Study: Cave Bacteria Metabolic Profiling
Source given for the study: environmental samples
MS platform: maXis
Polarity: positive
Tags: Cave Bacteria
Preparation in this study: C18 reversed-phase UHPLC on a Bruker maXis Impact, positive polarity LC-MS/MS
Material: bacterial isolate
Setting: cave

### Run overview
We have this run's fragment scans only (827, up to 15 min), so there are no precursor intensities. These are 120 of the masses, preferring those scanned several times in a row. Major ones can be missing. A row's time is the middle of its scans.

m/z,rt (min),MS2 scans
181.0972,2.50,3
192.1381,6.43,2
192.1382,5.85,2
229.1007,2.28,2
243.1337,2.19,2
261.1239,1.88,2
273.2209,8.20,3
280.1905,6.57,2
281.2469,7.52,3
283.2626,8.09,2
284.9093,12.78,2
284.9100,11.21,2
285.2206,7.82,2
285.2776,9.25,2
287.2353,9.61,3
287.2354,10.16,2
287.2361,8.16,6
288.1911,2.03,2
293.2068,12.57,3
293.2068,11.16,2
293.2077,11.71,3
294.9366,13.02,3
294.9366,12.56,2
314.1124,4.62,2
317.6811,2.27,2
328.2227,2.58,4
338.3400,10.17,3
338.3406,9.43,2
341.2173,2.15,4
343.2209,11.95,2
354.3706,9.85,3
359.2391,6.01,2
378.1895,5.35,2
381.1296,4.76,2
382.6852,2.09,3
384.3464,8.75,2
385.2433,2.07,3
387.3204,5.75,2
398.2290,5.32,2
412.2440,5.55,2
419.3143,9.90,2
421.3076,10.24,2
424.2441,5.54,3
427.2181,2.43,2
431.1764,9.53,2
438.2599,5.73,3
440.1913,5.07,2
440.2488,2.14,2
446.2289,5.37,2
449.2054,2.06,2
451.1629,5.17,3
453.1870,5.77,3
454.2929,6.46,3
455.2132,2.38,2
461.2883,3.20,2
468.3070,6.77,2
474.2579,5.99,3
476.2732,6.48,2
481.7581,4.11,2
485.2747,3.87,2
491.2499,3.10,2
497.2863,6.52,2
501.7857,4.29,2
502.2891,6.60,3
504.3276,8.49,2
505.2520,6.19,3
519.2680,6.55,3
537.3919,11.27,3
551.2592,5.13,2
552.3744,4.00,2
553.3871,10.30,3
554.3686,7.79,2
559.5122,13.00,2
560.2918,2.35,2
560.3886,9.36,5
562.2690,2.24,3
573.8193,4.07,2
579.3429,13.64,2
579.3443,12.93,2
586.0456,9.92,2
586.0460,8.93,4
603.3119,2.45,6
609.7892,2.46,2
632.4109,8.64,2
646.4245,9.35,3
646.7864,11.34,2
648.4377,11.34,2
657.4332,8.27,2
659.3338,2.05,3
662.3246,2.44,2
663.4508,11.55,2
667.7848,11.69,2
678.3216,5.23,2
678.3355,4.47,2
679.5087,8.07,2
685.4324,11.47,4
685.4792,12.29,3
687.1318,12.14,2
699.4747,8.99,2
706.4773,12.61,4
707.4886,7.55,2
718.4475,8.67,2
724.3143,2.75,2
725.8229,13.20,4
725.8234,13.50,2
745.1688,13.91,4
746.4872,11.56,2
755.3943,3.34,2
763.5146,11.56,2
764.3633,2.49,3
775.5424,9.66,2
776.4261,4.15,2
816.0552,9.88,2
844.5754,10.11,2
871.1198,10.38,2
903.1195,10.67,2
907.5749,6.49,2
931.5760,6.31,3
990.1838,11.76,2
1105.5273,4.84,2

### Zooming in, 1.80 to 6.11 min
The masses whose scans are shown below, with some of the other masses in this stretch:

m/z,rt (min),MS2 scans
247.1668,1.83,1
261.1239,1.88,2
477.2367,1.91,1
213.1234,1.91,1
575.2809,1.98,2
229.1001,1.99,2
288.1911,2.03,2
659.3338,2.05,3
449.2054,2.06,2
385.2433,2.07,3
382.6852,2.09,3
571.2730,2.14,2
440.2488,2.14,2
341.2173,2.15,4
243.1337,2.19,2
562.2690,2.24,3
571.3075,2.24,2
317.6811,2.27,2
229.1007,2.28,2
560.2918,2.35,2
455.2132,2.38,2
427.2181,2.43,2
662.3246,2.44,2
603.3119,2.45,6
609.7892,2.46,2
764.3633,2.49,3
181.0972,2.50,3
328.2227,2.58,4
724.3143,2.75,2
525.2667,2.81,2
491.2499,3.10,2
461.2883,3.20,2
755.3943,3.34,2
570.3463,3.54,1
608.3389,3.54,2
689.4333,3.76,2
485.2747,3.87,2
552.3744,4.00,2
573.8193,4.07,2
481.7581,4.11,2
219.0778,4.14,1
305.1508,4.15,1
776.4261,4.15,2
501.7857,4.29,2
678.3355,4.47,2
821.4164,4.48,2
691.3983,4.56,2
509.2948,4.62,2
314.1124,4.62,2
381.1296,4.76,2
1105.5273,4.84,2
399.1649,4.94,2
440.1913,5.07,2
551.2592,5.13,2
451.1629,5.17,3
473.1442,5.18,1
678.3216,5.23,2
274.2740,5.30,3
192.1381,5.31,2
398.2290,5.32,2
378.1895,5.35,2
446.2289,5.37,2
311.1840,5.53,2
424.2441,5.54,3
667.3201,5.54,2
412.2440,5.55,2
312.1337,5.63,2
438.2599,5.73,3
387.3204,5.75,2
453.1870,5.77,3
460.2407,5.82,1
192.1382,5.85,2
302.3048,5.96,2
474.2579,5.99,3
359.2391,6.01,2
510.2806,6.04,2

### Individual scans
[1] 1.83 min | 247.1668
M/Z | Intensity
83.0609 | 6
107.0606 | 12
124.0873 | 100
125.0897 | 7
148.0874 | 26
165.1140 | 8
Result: Best ion formula, uncertain: C12H19N6+.
Assigned peaks: 165.1140 C8H13N4+ (loss of C4H6N2); 148.0874 C8H10N3+ (loss of C4H9N3); 124.0873 C6H10N3+ (loss of C6H9N3); 107.0606 C6H7N2+ (loss of C6H12N4); 83.0609 C4H7N2+ (loss of C8H12N4)

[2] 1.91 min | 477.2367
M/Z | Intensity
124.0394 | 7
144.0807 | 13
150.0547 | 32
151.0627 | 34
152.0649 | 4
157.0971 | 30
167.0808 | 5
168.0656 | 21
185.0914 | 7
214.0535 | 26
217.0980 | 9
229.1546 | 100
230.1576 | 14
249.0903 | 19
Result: Ion C20H37N4O7S+, likely [M+H]+ of C20H36N4O7S; structure open.
Assigned peaks: 229.1546 C11H21N2O3+; 217.0980 C12H13N2O2+; 214.0535 C9H12NO3S+; 185.0914 C8H13N2O3+; 168.0656 C8H10NO3+; 167.0808 C8H11N2O2+; 157.0971 C7H13N2O2+; 150.0547 C8H8NO2+; 144.0807 C10H10N+; 124.0394 C6H6NO2+
Structure candidates for C20H36N4O7S [M+H]+, most likely first: CCC(C)C(NC(=O)C1CCCN1C(=O)C(CCS(C)=O)NC(=O)C(N)C(C)O)C(=O)O (in silico), p=0.08; CC(C)CC(NC(=O)C1CCCN1C(=O)C(CCS(C)=O)NC(=O)C(N)C(C)O)C(=O)O (in silico), p=0.03; none of these, p=0.89

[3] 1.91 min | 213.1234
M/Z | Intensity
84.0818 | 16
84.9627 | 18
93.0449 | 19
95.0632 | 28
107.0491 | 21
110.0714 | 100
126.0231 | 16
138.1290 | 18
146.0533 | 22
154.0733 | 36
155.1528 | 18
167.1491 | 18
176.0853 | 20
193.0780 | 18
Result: Best ion formula, uncertain: C10H17N2O3+. Possibly formed in the source.

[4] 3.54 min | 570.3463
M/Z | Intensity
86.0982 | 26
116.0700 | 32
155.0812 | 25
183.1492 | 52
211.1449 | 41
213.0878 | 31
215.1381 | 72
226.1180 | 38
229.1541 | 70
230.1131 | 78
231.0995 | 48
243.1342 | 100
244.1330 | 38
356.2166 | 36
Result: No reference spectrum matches. Formula: undetermined. By mass alone: 116.0700 C5H10NO2+, 86.0982 C5H12N+. Commonly read as 86.0982 (leucine or isoleucine immonium), though other structures fit.

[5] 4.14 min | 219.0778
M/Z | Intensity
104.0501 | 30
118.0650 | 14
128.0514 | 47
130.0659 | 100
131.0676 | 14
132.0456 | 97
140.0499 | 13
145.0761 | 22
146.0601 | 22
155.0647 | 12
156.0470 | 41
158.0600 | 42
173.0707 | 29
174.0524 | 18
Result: Ion C11H11N2O3+, likely [M+H]+ of C11H10N2O3; structure open.
Assigned peaks: 173.0707 C10H9N2O+ (loss of CH2O2); 158.0600 C10H8NO+ (loss of CH3NO2); 146.0601 C9H8NO+ (loss of C2H3NO2); 145.0761 C9H9N2+ (loss of C2H2O3); 140.0499 C10H6N+ (loss of CH5NO3); 132.0456 C8H6NO+ (loss of C3H5NO2); 130.0659 C9H8N+ (loss of C2H3NO3); 128.0514 C9H6N+ (loss of C2H5NO3); 118.0650 C8H8N+ (loss of C3H3NO3); 104.0501 C7H6N+ (loss of C4H5NO3)

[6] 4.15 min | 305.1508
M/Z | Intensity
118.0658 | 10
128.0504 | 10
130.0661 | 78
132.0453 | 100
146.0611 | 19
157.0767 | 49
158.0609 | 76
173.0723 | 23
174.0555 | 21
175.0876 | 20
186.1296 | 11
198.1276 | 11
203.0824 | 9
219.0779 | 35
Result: Ion C16H21N2O4+, likely [M+H]+ of C16H20N2O4; structure open.
Assigned peaks: 219.0779 C11H11N2O3+ (loss of C5H10O); 203.0824 C11H11N2O2+ (loss of C5H10O2); 198.1276 C14H16N+ (loss of C2H5NO4); 186.1296 C13H16N+ (loss of C3H5NO4); 175.0876 C10H11N2O+ (loss of C6H10O3); 174.0555 C10H8NO2+ (loss of C6H13NO2); 173.0723 C10H9N2O+ (loss of C6H12O3); 158.0609 C10H8NO+ (loss of C6H13NO3); 157.0767 C10H9N2+ (loss of C6H12O4); 146.0611 C9H8NO+ (loss of C7H13NO3); 132.0453 C8H6NO+ (loss of C8H15NO3); 130.0661 C9H8N+ (loss of C7H13NO4); 128.0504 C9H6N+ (loss of C7H15NO4); 118.0658 C8H8N+ (loss of C8H13NO4)

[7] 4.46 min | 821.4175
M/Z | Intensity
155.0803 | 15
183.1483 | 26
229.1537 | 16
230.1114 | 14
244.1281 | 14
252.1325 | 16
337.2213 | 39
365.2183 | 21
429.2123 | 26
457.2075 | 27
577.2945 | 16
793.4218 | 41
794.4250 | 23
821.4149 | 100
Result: Ion C41H57N8O10+, likely [M+H]+ of C41H56N8O10; structure open.
Assigned peaks: 821.4149 C41H57N8O10+ (precursor); 793.4218 C40H57N8O9+ (loss of CO); 183.1483 C10H19N2O+

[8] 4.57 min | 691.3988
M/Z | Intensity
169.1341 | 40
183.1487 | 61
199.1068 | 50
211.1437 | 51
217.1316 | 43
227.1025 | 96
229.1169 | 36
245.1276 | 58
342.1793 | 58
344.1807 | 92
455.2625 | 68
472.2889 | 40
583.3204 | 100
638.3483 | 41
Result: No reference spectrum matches. Formula: undetermined.

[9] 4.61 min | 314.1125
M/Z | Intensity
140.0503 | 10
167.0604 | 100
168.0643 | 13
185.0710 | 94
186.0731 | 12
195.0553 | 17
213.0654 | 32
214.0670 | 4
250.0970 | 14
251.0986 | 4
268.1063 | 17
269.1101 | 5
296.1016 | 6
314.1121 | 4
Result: Tentatively CC(O)C(NC(=O)c1cc2c(cn1)[nH]c1ccccc12)C(=O)O (C16H15N3O4, [M+H]+).
Assigned peaks: 314.1121 C16H16N3O4+ (precursor); 296.1016 C16H14N3O3+ (loss of H2O); 268.1063 C15H14N3O2+ (loss of CH2O2); 250.0970 C15H12N3O+ (loss of CH2O2 + H2O); 213.0654 C12H9N2O2+ (loss of C4H7NO2); 195.0553 C12H7N2O+ (loss of C4H9NO3); 185.0710 C11H9N2O+ (loss of C5H7NO3); 167.0604 C11H7N2+ (loss of C5H9NO4); 140.0503 C10H6N+ (loss of C6H10N2O4)
Structure candidates for C16H15N3O4 [M+H]+, most likely first: CC(O)C(NC(=O)c1cc2c(cn1)[nH]c1ccccc12)C(=O)O, p=0.61; CC(O)C(NC(=O)c1nccc2c1[nH]c1ccccc12)C(=O)O (in silico), p=0.04; none of these, p=0.35

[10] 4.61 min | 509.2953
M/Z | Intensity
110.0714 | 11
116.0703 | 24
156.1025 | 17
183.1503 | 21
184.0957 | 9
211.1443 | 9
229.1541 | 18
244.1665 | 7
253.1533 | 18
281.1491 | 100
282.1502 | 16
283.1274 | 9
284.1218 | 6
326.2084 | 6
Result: Ion C25H41N4O7+, likely [M+H]+ of C25H40N4O7; structure open. Likely class: Polypeptides. This scan alone may not settle the call.
Assigned peaks: 284.1218 C12H18N3O5+; 244.1665 C11H22N3O3+; 229.1541 C11H21N2O3+; 211.1443 C11H19N2O2+; 183.1503 C10H19N2O+; 156.1025 C8H14NO2+; 116.0703 C5H10NO2+; 110.0714 C5H8N3+

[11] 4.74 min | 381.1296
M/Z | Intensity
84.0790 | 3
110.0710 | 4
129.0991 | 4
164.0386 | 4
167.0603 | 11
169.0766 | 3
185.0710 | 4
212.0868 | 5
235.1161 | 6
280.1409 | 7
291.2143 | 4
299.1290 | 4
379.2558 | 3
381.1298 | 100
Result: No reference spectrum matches. Formula: undetermined. By mass alone: 84.0790 C5H10N+. Commonly read as 84.0790 (lysine or pipecolate immonium), though other structures fit.

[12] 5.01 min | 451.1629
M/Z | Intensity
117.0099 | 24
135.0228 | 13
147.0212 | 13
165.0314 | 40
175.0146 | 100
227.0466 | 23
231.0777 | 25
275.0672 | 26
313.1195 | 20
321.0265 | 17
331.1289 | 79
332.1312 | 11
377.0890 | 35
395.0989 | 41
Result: Best ion formula, uncertain: C19H33O8P2+.
Assigned peaks: 395.0989 C15H25O8P2+ (loss of C4H8); 377.0890 C15H23O7P2+ (loss of C4H10O); 321.0265 C11H15O7P2+ (loss of C8H18O); 313.1195 C15H22O5P+ (loss of C4H11O3P); 231.0777 C10H16O4P+; 175.0146 C6H8O4P+; 165.0314 C5H10O4P+

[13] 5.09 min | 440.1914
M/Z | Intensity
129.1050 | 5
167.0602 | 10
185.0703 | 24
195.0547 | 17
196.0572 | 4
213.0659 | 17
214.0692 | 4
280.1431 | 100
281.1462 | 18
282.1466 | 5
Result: Ion C22H26N5O5+, likely [M+H]+ of C22H25N5O5; structure open.
Assigned peaks: 213.0659 C12H9N2O2+; 195.0547 C12H7N2O+; 185.0703 C11H9N2O+; 167.0602 C11H7N2+
Structure candidates for C22H25N5O5 [M+H]+, most likely first: CC(C)CC(NC(=O)c1cc2c(cn1)[nH]c1ccccc12)C(=O)NC(CC(N)=O)C(=O)O (in silico), p=0.18; none of these, p=0.82

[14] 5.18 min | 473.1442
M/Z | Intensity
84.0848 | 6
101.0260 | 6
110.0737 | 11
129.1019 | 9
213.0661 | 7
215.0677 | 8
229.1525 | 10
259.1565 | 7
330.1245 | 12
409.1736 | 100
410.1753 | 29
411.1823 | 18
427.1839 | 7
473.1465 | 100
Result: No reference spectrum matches. Formula: undetermined.

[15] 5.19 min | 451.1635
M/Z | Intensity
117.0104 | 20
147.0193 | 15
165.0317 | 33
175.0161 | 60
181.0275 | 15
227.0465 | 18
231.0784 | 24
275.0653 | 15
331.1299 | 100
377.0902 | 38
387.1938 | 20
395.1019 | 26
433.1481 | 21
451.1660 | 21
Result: Best ion formula, uncertain: C19H33O8P2+.
Assigned peaks: 451.1660 C19H33O8P2+ (precursor); 395.1019 C15H25O8P2+ (loss of C4H8); 377.0902 C15H23O7P2+ (loss of C4H10O); 227.0465 C10H12O4P+; 147.0193 C5H8O3P+

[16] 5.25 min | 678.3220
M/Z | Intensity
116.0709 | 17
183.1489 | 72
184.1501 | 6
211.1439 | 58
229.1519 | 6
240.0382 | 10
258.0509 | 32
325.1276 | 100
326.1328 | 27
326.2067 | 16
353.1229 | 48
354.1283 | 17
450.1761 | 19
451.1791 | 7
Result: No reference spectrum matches. Formula: undetermined. By mass alone: 116.0709 C5H10NO2+.

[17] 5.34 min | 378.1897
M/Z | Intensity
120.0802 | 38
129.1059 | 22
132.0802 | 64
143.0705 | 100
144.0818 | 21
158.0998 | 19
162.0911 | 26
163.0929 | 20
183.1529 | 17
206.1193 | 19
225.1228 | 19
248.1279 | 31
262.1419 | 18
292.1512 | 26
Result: Best ion formula, uncertain: C20H28NO6+.
Assigned peaks: 292.1512 C16H22NO4+ (loss of C4H6O2); 262.1419 C15H20NO3+ (loss of C5H8O3); 248.1279 C14H18NO3+ (loss of C6H10O3); 206.1193 C12H16NO2+ (loss of C8H12O4); 162.0911 C10H12NO+; 144.0818 C10H10N+; 143.0705 C7H11O3+; 132.0802 C9H10N+; 120.0802 C8H10N+
Structure candidates for C20H27NO6 [M+H]+, most likely first: C=C(C)C(=O)OCC(O)CN(CC(O)COC(=O)C(=C)C)c1ccccc1, p=0.31; none of these, p=0.69

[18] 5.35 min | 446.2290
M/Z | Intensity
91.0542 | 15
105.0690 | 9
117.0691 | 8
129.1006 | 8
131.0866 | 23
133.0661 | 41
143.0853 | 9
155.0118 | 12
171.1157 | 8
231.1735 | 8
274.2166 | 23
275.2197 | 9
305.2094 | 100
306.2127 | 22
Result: A weak lead: LPE 14:1, C19H38NO7P, [M+Na]+. This ion alone may not settle the call.
Assigned peaks: 305.2094 C17H30NaO3+ (loss of C2H8NO4P); 143.0853 C11H11+; 133.0661 C9H9O+; 131.0866 C10H11+; 91.0542 C7H7+

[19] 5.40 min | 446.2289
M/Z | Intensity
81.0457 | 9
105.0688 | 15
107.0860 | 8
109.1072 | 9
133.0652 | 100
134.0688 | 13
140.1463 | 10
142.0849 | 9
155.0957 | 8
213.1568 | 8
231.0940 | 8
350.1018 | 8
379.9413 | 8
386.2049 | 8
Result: Best ion formula, uncertain: C21H37NO7P+. This scan alone may not settle the call.
Assigned peaks: 386.2049 C19H33NO5P+ (loss of C2H4O2); 142.0849 C7H12NO2+; 133.0652 C9H9O+; 107.0860 C8H11+; 105.0688 C8H9+

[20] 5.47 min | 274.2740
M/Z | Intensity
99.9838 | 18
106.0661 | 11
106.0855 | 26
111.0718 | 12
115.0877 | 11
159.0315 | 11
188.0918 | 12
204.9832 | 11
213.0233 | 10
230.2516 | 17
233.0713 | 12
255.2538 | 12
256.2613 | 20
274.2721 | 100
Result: Best ion formula, uncertain: C16H36NO2+.

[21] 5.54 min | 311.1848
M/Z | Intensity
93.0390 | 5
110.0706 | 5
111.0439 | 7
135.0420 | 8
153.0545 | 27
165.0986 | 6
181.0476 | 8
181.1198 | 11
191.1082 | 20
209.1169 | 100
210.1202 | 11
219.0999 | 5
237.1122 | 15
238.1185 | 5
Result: Ion C17H27O5+, likely [M+H]+ of C17H26O5; structure open.
Assigned peaks: 237.1122 C13H17O4+ (loss of C4H10O); 209.1169 C12H17O3+ (loss of C5H10O2); 191.1082 C12H15O2+ (loss of C5H12O3); 181.0476 C9H9O4+ (loss of C8H18O); 153.0545 C8H9O3+ (loss of C9H18O2); 111.0439 C6H7O2+

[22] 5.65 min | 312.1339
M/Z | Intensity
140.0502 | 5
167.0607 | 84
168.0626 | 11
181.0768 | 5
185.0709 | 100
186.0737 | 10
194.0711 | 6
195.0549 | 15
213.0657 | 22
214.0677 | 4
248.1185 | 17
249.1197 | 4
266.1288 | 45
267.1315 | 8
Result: Tentatively CC(C)C(NC(=O)c1cc2c(cn1)[nH]c1ccccc12)C(=O)O (C17H17N3O3, [M+H]+).
Assigned peaks: 266.1288 C16H16N3O+ (loss of CH2O2); 248.1185 C16H14N3+ (loss of CH2O2 + H2O); 213.0657 C12H9N2O2+ (loss of C5H9NO); 195.0549 C12H7N2O+ (loss of C5H11NO2); 194.0711 C12H8N3+ (loss of C5H10O3); 185.0709 C11H9N2O+ (loss of C6H9NO2); 181.0768 C12H9N2+ (loss of C5H9NO3); 167.0607 C11H7N2+ (loss of C6H11NO3); 140.0502 C10H6N+ (loss of C7H12N2O3)
Structure candidates for C17H17N3O3 [M+H]+, most likely first: CC(C)C(NC(=O)c1cc2c(cn1)[nH]c1ccccc12)C(=O)O, p=0.58; CC(C)C(NC(=O)c1nccc2c1[nH]c1ccccc12)C(=O)O (in silico), p=0.05; none of these, p=0.37

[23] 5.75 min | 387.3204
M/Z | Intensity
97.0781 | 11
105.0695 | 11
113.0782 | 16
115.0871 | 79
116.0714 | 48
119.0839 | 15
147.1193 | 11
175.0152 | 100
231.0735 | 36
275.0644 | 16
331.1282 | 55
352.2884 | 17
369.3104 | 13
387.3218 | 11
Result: Composition C21H43N2O4+; not identified further. This scan alone may not settle the call.

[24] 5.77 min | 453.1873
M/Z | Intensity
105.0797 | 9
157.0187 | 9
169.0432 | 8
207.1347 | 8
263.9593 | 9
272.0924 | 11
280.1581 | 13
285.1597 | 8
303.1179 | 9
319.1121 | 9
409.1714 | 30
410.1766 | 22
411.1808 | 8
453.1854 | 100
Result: Best ion formula, uncertain: C24H30NaO7+. This ion alone may not settle the call.

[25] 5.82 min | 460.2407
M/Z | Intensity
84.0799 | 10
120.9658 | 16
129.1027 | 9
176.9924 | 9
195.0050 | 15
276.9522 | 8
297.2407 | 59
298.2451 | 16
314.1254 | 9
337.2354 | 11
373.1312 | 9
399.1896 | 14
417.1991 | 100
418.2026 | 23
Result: Probably LPE 15:1, C20H40NO7P, as [M+Na]+.
Assigned peaks: 417.1991 C18H35NaO7P+ (loss of C2H5N); 399.1896 C18H33NaO6P+ (loss of C2H7NO); 337.2354 C18H34NaO4+ (loss of C2H6NO3P); 176.9924 C3H7NaO5P+; 84.0799 C5H10N+

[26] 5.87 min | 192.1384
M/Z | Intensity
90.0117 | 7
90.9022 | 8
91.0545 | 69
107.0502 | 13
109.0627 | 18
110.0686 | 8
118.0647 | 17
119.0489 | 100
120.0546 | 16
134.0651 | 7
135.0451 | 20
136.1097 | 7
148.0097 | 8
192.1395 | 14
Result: Ion C12H18NO+, likely [M+H]+ of C12H17NO; structure open. This scan alone may not settle the call.
Assigned peaks: 192.1395 C12H18NO+ (precursor); 119.0489 C8H7O+ (loss of C4H11N); 118.0647 C8H8N+ (loss of C4H10O); 107.0502 C7H7O+ (loss of C5H11N); 91.0545 C7H7+ (loss of C5H11NO)
Structure candidates for C12H17NO [M+H]+, most likely first: DEET, CCN(CC)C(=O)c1cccc(C)c1, p=0.19; N,N-diethyl-2-methylbenzamide, CCN(CC)C(=O)c1ccccc1C, p=0.03; none of these, p=0.78

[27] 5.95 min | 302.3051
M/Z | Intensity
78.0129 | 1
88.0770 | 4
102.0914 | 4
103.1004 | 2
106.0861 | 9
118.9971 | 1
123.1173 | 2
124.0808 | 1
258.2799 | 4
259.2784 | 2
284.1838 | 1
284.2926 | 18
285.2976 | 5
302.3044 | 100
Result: Best ion formula, uncertain: C18H40NO2+.
Assigned peaks: 302.3044 C18H40NO2+ (precursor); 284.2926 C18H38NO+ (loss of H2O); 258.2799 C16H36NO+ (loss of C2H4O); 123.1173 C9H15+; 106.0861 C4H12NO2+ (loss of C14H28); 102.0914 C5H12NO+; 88.0770 C4H10NO+
Structure candidates for C18H36O2 [M+NH4]+, most likely first: stearic acid, CCCCCCCCCCCCCCCCCC(=O)O, p=0.12; none of these, p=0.88

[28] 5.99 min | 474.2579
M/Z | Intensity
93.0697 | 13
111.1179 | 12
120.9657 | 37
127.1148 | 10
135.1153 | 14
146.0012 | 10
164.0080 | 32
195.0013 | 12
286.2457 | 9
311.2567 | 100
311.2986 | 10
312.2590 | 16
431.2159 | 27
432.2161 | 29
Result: A weak lead: LPE 16:1, C21H42NO7P, [M+Na]+.
Assigned peaks: 432.2161 C18H36NNaO7P+ (loss of C3H6); 431.2159 C19H37NaO7P+ (loss of C2H5N); 164.0080 C2H8NNaO4P+; 146.0012 C4H5NO3P+; 111.1179 C8H15+; 93.0697 C7H9+

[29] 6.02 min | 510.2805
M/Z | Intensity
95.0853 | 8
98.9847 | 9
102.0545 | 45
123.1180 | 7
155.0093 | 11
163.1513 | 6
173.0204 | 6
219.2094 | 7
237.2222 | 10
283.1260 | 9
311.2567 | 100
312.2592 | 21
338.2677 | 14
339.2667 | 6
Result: Probably LPS 17:1, C23H44NO9P, as [M+H]+.
Assigned peaks: 339.2667 C17H40O4P+ (loss of C6H5NO5); 338.2677 C20H36NO3+ (loss of C3H9O6P); 311.2567 C19H35O3+ (loss of C4H10NO6P); 237.2222 C16H29O+; 219.2094 C16H27+; 173.0204 C3H10O6P+; 155.0093 C3H8O5P+; 123.1180 C9H15+; 102.0545 C4H8NO2+; 98.9847 H4O4P+; 95.0853 C7H11+

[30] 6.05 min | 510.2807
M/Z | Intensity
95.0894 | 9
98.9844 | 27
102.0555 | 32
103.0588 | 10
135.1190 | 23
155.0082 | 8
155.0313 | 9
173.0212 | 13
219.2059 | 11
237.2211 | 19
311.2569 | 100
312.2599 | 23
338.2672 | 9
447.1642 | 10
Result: Ion C23H45NO9P+, likely [M+H]+ of C23H44NO9P; structure open.
Assigned peaks: 338.2672 C20H36NO3+ (loss of C3H9O6P); 311.2569 C19H35O3+ (loss of C4H10NO6P); 237.2211 C16H29O+; 173.0212 C3H10O6P+; 102.0555 C4H8NO2+; 98.9844 H4O4P+
Structure candidates for C23H44NO9P [M+H]+, most likely first: CCCCCCC=CCCCCCCCC(=O)OCC(O)COP(=O)(O)OC(C)C(N)C(=O)O, p=0.21; none of these, p=0.79

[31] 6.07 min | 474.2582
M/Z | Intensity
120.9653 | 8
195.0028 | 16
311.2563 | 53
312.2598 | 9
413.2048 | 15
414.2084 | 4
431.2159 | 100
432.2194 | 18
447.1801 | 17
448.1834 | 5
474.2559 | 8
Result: A weak lead: LPE 16:1, C21H42NO7P, [M+Na]+.
Assigned peaks: 474.2559 C21H42NNaO7P+ (precursor); 431.2159 C19H37NaO7P+ (loss of C2H5N); 413.2048 C19H35NaO6P+ (loss of C2H7NO); 195.0028 C3H9NaO6P+

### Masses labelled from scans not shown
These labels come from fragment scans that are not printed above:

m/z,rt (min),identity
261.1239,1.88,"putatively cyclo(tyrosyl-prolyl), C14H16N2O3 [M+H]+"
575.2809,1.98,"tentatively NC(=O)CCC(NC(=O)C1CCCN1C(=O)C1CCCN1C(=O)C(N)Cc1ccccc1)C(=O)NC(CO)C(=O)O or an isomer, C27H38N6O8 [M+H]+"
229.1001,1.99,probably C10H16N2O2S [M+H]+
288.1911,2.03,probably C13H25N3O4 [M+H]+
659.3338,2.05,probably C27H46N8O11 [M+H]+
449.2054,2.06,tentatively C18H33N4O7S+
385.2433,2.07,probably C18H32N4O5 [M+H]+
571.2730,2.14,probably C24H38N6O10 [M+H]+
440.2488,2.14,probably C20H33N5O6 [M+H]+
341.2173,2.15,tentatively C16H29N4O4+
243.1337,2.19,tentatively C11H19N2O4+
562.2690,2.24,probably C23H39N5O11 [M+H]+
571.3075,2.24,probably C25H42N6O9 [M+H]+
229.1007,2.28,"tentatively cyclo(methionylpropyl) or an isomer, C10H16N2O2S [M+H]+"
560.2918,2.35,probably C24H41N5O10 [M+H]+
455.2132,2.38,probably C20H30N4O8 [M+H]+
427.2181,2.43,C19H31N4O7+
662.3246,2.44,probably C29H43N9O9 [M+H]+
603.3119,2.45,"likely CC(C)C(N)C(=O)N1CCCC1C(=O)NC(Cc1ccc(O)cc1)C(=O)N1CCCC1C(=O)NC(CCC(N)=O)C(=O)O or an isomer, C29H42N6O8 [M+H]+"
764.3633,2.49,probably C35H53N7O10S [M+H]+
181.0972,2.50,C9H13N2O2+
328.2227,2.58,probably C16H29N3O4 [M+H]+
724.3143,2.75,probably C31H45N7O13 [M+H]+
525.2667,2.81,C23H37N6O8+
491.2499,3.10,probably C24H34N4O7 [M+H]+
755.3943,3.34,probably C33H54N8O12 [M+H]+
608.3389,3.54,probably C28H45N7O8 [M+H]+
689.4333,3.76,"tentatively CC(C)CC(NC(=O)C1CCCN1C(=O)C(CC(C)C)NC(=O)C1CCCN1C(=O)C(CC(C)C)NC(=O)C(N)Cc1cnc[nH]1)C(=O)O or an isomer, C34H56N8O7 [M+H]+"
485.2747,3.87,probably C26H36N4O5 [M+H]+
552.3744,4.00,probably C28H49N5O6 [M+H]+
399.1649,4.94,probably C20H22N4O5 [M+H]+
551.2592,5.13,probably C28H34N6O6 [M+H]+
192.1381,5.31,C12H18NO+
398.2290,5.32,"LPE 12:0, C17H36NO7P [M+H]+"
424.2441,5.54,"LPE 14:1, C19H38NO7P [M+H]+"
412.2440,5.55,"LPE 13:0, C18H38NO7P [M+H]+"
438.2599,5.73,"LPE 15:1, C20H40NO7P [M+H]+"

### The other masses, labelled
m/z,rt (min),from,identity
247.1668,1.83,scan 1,tentatively C12H19N6+
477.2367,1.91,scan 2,probably C20H36N4O7S [M+H]+
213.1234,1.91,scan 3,tentatively C10H17N2O3+
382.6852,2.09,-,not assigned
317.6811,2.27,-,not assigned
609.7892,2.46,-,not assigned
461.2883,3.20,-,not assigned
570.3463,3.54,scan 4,not assigned
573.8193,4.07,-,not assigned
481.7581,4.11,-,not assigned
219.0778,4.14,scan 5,probably C11H10N2O3 [M+H]+
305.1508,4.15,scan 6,probably C16H20N2O4 [M+H]+
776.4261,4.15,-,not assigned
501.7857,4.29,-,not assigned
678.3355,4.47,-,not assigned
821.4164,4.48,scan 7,probably C41H56N8O10 [M+H]+
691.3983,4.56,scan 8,not assigned
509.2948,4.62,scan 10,probably C25H40N4O7 [M+H]+
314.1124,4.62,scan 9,"tentatively CC(O)C(NC(=O)c1cc2c(cn1)[nH]c1ccccc12)C(=O)O, C16H15N3O4 [M+H]+"
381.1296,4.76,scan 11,not assigned
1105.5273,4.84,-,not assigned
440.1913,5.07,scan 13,probably C22H25N5O5 [M+H]+
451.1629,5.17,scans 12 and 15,tentatively C19H33O8P2+
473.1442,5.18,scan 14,not assigned
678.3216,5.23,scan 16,not assigned
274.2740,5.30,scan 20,tentatively C16H36NO2+
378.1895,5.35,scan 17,tentatively C20H28NO6+
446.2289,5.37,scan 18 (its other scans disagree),"tentatively LPE 14:1, C19H38NO7P [M+Na]+"
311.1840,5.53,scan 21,probably C17H26O5 [M+H]+
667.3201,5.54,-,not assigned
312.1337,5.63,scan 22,"tentatively CC(C)C(NC(=O)c1cc2c(cn1)[nH]c1ccccc12)C(=O)O, C17H17N3O3 [M+H]+"
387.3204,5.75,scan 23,probably C21H43N2O4+
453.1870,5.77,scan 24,tentatively C24H30NaO7+
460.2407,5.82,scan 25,"likely LPE 15:1, C20H40NO7P [M+Na]+"
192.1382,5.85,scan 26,probably C12H17NO [M+H]+
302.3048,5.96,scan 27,tentatively C18H40NO2+
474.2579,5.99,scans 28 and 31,"tentatively LPE 16:1, C21H42NO7P [M+Na]+"
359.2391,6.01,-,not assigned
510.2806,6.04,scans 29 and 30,"likely LPS 17:1, C23H44NO9P [M+H]+"